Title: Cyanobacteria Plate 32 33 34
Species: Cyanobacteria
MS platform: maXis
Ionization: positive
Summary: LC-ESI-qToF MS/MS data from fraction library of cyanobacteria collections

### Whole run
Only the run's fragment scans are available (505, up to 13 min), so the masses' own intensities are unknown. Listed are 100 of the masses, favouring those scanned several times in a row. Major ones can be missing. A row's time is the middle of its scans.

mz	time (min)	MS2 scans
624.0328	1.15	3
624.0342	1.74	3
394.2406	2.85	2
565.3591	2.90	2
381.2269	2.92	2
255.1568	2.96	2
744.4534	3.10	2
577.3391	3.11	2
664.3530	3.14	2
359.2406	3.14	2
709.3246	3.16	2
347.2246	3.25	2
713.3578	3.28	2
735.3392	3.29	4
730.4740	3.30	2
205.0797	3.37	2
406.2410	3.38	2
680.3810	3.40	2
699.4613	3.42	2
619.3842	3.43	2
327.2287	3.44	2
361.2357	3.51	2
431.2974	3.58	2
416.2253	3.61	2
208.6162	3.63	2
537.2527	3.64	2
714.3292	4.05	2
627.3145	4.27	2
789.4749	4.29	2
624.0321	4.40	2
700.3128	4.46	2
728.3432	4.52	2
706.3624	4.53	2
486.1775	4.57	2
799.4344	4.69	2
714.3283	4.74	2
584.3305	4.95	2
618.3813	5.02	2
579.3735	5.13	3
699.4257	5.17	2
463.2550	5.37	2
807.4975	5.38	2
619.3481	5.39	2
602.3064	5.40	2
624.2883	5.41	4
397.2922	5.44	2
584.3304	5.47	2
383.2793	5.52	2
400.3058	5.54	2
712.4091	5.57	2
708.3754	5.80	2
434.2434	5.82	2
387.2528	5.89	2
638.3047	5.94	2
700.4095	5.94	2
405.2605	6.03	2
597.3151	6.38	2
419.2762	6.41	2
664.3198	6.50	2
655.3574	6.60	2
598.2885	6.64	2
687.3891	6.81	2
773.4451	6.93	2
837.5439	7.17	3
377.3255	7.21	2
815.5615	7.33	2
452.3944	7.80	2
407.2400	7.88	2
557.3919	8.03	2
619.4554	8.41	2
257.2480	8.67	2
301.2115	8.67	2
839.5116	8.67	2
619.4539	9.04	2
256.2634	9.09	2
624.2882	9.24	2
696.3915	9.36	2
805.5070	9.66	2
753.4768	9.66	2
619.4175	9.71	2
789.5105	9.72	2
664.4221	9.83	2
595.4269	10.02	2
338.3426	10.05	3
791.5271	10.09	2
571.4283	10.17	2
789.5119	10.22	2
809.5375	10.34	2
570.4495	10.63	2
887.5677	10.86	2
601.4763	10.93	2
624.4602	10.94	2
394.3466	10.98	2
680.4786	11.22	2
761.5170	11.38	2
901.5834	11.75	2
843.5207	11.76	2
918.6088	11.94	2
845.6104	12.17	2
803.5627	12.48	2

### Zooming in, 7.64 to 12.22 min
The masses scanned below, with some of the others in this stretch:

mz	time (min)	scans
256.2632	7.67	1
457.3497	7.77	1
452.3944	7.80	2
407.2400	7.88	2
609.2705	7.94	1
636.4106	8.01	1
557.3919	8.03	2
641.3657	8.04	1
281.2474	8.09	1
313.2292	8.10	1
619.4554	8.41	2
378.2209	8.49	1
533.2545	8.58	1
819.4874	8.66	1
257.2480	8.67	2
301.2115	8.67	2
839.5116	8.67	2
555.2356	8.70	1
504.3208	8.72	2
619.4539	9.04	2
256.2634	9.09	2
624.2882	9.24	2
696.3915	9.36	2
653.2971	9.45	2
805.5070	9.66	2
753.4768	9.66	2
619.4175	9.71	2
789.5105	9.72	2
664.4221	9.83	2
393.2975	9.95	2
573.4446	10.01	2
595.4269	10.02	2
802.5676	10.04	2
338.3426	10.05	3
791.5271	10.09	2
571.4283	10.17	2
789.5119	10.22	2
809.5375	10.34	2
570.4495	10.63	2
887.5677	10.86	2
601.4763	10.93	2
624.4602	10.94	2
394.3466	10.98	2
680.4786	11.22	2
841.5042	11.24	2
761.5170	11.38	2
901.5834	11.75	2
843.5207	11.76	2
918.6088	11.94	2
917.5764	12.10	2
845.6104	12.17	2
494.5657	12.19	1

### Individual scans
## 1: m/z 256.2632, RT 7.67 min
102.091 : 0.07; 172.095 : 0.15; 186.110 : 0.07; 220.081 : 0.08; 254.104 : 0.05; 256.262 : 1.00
Tentative composition C16H34NO+. This scan alone may not settle the call.

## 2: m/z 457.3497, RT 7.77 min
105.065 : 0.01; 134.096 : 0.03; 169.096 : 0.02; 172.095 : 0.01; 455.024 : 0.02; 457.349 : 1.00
Ion formula C24H50NaO6+; adduct and structure open. This ion alone may not settle the call.

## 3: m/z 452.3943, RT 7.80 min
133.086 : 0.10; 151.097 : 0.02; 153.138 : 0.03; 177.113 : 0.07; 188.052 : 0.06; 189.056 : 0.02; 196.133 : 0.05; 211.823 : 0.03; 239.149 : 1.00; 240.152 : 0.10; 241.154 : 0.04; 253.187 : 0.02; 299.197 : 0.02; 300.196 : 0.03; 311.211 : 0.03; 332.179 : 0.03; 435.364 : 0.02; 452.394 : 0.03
C24H54NO6+; most likely C24H50O6 as [M+NH4]+. No structure assigned. Likely class: Organooxygen compounds.
Candidates for C24H50O6 [M+NH4]+, with the chance of each: 0.43 CCCCCCCCCCCCCCOCCOCCOCCOCCOCCO; 0.05 CCCCCCCCCCCCC(C)OCCOCCOCCOCCOCCO (in silico); 0.52 something else
Assigned peaks: 196.133 C11H18NO2+; 239.149 C10H23O6+; 452.394 C24H54NO6+ precursor

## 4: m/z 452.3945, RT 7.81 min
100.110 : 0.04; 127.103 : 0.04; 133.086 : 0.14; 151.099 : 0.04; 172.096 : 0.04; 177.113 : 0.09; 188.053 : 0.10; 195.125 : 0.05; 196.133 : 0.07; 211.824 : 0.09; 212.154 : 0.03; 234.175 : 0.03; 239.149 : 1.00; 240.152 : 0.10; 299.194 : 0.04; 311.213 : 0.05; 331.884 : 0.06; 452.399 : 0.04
Tentative composition C24H54NO6+.
Candidates for C24H50O6 [M+NH4]+, with the chance of each: 0.38 CCCCCCCCCCCCCCOCCOCCOCCOCCOCCO; 0.62 something else
Assigned peaks: 172.096 C8H14NO3+; 196.133 C11H18NO2+; 239.149 C10H23O6+; 452.399 C24H54NO6+ precursor

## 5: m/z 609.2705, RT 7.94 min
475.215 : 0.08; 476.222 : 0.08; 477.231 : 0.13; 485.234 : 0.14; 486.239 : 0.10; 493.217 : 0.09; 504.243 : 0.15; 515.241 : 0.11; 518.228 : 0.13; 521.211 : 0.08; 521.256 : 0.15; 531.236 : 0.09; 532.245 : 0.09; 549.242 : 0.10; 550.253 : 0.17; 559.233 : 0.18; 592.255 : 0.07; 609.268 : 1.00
Tentative composition C35H37N4O6+. Likely class: Tetrapyrroles and derivatives.
Assigned peaks: 475.215 C30H27N4O2+; 476.222 C32H30NO3+; 477.231 C30H29N4O2+; 486.239 C29H32N3O4+; 504.243 C33H32N2O3+•; 518.228 C29H32N3O6+; 521.211 C35H27N3O2+•; 521.256 C32H33N4O3+; 559.233 C34H31N4O4+; 609.268 C35H37N4O6+ precursor

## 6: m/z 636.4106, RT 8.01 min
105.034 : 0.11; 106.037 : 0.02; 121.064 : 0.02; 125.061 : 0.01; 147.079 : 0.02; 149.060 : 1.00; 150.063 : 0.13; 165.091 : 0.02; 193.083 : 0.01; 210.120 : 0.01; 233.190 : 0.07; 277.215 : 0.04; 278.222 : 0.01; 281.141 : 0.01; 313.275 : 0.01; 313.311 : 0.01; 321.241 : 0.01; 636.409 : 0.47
C35H58NO9+; most likely C35H54O9 as [M+NH4]+. No structure assigned. Likely class: Benzene and substituted derivatives.
Candidates for C35H54O9 [M+NH4]+, with the chance of each: 0.17 CC(C)(C)CC(C)(C)c1ccc(OCCOCCOCCOCCOCCOCCOCCOC(=O)c2ccccc2)cc1 (in silico); 0.04 CCCCCCCCc1ccc(OCCOCCOCCOCCOCCOCCOCCOC(=O)c2ccccc2)cc1; 0.79 something else
Assigned peaks: 105.034 C7H5O+; 149.060 C9H9O2+; 233.190 C16H25O+; 277.215 C18H29O2+; 636.409 C35H58NO9+ precursor

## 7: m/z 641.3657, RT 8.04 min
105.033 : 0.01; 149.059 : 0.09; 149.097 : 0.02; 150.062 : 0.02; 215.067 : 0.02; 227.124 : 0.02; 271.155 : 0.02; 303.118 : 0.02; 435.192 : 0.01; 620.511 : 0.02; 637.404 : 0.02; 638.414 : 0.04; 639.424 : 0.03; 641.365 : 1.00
Comes out with scan 6, and together they fit one molecule, C35H54O9, as [M+NH4]+ there and [M+Na]+ here. So this ion is probably C35H54NaO9+.
Candidates for C35H54O9 [M+Na]+, with the chance of each: 0.13 CC(C)(C)CC(C)(C)c1ccc(OCCOCCOCCOCCOCCOCCOCCOC(=O)c2ccccc2)cc1 (in silico); 0.87 something else
Assigned peaks: 105.033 C7H5O+; 149.059 C9H9O2+; 149.097 C10H13O+; 215.067 C11H12NaO3+; 271.155 C14H23O5+; 303.118 C24H15+; 641.365 C35H54NaO9+ precursor

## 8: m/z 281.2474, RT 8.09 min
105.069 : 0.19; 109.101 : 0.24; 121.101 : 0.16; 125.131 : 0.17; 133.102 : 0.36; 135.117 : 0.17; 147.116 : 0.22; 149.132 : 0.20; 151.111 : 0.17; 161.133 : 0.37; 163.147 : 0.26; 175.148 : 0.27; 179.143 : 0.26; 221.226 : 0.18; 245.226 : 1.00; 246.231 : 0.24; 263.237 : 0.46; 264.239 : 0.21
C18H33O2+; most likely C18H32O2 as [M+H]+. No structure assigned.
Assigned peaks: 105.069 C8H9+; 109.101 C8H13+; 121.101 C9H13+; 133.102 C10H13+; 135.117 C10H15+; 147.116 C11H15+; 149.132 C11H17+; 179.143 C12H19O+; 221.226 C16H29+; 245.226 C18H29+; 263.237 C18H31O+

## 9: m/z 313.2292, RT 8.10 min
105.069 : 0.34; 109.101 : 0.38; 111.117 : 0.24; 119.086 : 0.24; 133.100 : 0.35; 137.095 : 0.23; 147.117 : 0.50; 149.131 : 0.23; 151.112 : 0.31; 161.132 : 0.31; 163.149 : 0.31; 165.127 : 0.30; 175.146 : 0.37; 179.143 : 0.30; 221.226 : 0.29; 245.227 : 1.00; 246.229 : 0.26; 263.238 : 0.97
Fragments with one fitting formula: 163.149 C12H19+, 147.117 C11H15+, 119.086 C9H11+, 111.117 C8H15+, 109.101 C8H13+.

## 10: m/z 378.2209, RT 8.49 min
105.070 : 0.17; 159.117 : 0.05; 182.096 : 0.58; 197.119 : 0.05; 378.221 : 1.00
[M+H]+ of C28H27N; best candidate, uncertain: 4-(1-phenylethyl)-N-[4-(1-phenylethyl)phenyl]aniline, CC(c1ccccc1)c1ccc(Nc2ccc(C(C)c3ccccc3)cc2)cc1. This scan alone may not settle the call.
Candidates for C28H27N [M+H]+, with the chance of each: 0.60 4-(1-phenylethyl)-N-[4-(1-phenylethyl)phenyl]aniline, CC(c1ccccc1)c1ccc(Nc2ccc(C(C)c3ccccc3)cc2)cc1; 0.40 something else
Assigned peaks: 105.070 C8H9+; 159.117 C12H15+; 182.096 C13H12N+; 378.221 C28H28N+ precursor

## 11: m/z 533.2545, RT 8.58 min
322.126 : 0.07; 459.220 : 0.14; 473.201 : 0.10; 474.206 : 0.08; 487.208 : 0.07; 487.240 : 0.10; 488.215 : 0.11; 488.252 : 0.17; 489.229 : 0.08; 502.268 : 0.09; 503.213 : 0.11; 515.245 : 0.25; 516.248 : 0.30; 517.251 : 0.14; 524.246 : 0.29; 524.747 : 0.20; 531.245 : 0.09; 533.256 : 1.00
Tentative composition C33H33N4O3+. This scan alone may not settle the call.

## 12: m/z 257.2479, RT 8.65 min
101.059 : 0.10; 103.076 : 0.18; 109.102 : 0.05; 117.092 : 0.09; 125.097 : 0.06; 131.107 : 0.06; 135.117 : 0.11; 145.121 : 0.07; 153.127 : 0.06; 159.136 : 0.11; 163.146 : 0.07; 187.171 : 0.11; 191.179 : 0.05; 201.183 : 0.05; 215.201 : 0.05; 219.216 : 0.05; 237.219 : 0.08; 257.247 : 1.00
Ion formula C16H33O2+; adduct and structure open. This scan alone may not settle the call.

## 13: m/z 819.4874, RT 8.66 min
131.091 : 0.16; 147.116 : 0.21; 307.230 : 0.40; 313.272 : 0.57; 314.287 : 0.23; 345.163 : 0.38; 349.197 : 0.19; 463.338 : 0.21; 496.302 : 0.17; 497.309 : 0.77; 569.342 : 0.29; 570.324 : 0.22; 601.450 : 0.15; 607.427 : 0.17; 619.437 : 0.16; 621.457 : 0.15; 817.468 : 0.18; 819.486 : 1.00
Fragments with one fitting formula: 147.116 C11H15+.

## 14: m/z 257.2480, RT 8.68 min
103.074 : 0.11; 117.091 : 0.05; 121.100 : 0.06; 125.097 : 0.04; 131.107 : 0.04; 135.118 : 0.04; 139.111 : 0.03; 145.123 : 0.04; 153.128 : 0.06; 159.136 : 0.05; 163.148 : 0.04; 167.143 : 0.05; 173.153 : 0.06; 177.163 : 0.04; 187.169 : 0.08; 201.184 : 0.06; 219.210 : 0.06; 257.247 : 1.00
Tentative composition C16H33O2+.
Candidates for C16H32O2 [M+H]+, with the chance of each: 0.18 Methyl pentadecanoate, CCCCCCCCCCCCCCC(=O)OC; 0.82 something else
Assigned peaks: 117.091 C6H13O2+; 121.100 C9H13+; 125.097 C8H13O+; 131.107 C7H15O2+; 139.111 C9H15O+; 145.123 C8H17O2+; 173.153 C10H21O2+; 177.163 C13H21+; 187.169 C11H23O2+; 201.184 C12H25O2+; 257.247 C16H33O2+ precursor

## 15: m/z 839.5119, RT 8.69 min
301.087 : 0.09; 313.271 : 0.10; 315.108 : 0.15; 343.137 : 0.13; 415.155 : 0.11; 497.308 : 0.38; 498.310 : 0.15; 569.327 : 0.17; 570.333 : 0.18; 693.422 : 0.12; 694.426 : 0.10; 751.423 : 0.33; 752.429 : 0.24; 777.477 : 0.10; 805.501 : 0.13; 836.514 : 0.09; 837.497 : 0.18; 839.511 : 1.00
No confident match or formula.

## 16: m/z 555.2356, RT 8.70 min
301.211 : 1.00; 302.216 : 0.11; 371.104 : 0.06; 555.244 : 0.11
Tentative composition C33H32N4NaO3+. This ion alone may not settle the call.

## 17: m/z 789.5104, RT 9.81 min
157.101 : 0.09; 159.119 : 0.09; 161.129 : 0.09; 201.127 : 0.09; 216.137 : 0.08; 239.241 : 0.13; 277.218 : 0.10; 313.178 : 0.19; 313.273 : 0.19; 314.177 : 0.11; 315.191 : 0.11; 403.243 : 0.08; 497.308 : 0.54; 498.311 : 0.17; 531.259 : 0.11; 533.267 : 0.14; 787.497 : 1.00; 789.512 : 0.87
Fragments with one fitting formula: 157.101 C12H13+.

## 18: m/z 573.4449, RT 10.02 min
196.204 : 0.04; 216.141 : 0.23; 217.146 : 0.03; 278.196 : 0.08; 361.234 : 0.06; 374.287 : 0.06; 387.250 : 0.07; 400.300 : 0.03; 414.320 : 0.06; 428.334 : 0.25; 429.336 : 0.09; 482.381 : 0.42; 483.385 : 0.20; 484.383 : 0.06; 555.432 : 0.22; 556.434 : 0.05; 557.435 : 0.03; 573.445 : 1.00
Precursor loses H2O to 555.432, C3H9NO2 to 482.381.

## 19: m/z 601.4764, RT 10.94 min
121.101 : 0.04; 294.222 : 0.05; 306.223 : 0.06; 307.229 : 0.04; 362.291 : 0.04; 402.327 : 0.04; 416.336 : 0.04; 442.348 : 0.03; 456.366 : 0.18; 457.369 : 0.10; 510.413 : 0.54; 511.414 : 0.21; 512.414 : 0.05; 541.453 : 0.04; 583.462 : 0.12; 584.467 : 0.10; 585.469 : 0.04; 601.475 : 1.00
Precursor loses C3H9NO2 to 510.413. Fragments with one fitting formula: 121.101 C9H13+.

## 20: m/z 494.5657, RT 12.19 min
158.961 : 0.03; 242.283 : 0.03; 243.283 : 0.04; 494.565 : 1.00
Tentative composition C34H72N+.

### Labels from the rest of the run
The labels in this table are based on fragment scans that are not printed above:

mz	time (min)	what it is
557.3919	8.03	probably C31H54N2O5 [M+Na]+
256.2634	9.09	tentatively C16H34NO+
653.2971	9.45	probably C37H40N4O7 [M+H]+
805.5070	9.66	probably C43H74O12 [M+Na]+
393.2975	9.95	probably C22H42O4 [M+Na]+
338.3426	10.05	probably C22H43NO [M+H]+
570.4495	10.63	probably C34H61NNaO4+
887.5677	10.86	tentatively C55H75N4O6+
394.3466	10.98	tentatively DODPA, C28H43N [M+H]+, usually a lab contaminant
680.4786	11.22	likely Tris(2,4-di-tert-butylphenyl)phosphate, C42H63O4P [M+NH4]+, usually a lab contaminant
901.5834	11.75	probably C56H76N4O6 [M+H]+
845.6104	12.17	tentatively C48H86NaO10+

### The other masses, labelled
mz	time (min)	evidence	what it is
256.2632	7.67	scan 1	tentatively C16H34NO+
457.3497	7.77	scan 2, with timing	probably [M+Na]+ of the molecule that gives 452.3944 (C24H50O6)
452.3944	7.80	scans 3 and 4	probably C24H50O6 [M+NH4]+
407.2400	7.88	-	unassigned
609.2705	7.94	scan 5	tentatively C35H37N4O6+
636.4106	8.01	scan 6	probably C35H54O9 [M+NH4]+
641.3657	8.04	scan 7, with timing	probably [M+Na]+ of the molecule that gives 636.4106 (C35H54O9)
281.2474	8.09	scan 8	probably C18H32O2 [M+H]+
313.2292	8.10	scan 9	unassigned
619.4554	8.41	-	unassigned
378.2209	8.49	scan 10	tentatively 4-(1-phenylethyl)-N-[4-(1-phenylethyl)phenyl]aniline, C28H27N [M+H]+, usually a lab contaminant
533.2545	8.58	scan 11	tentatively C33H33N4O3+
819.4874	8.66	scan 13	unassigned
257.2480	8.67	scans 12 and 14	probably C16H33O2+
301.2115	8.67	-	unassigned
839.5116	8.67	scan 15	unassigned
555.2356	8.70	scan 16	tentatively C33H32N4NaO3+
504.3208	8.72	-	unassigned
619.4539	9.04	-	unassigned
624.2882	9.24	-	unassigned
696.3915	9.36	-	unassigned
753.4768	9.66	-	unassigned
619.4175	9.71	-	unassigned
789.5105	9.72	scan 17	unassigned
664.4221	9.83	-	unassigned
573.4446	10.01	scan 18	unassigned
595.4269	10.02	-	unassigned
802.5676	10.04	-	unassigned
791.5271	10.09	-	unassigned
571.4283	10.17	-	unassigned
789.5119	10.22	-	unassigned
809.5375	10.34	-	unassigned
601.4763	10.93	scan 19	unassigned
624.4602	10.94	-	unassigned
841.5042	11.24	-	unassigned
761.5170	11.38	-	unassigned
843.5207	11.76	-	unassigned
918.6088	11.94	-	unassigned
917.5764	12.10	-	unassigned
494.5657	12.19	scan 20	tentatively C34H72N+

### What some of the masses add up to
- At 7.80 min, 2 masses probably come from one molecule, C24H50O6: 452.3944 [M+NH4]+ and 457.3497 [M+Na]+.
- At 8.01 min, 2 masses probably come from one molecule, C35H54O9: 636.4106 [M+NH4]+ and 641.3657 [M+Na]+.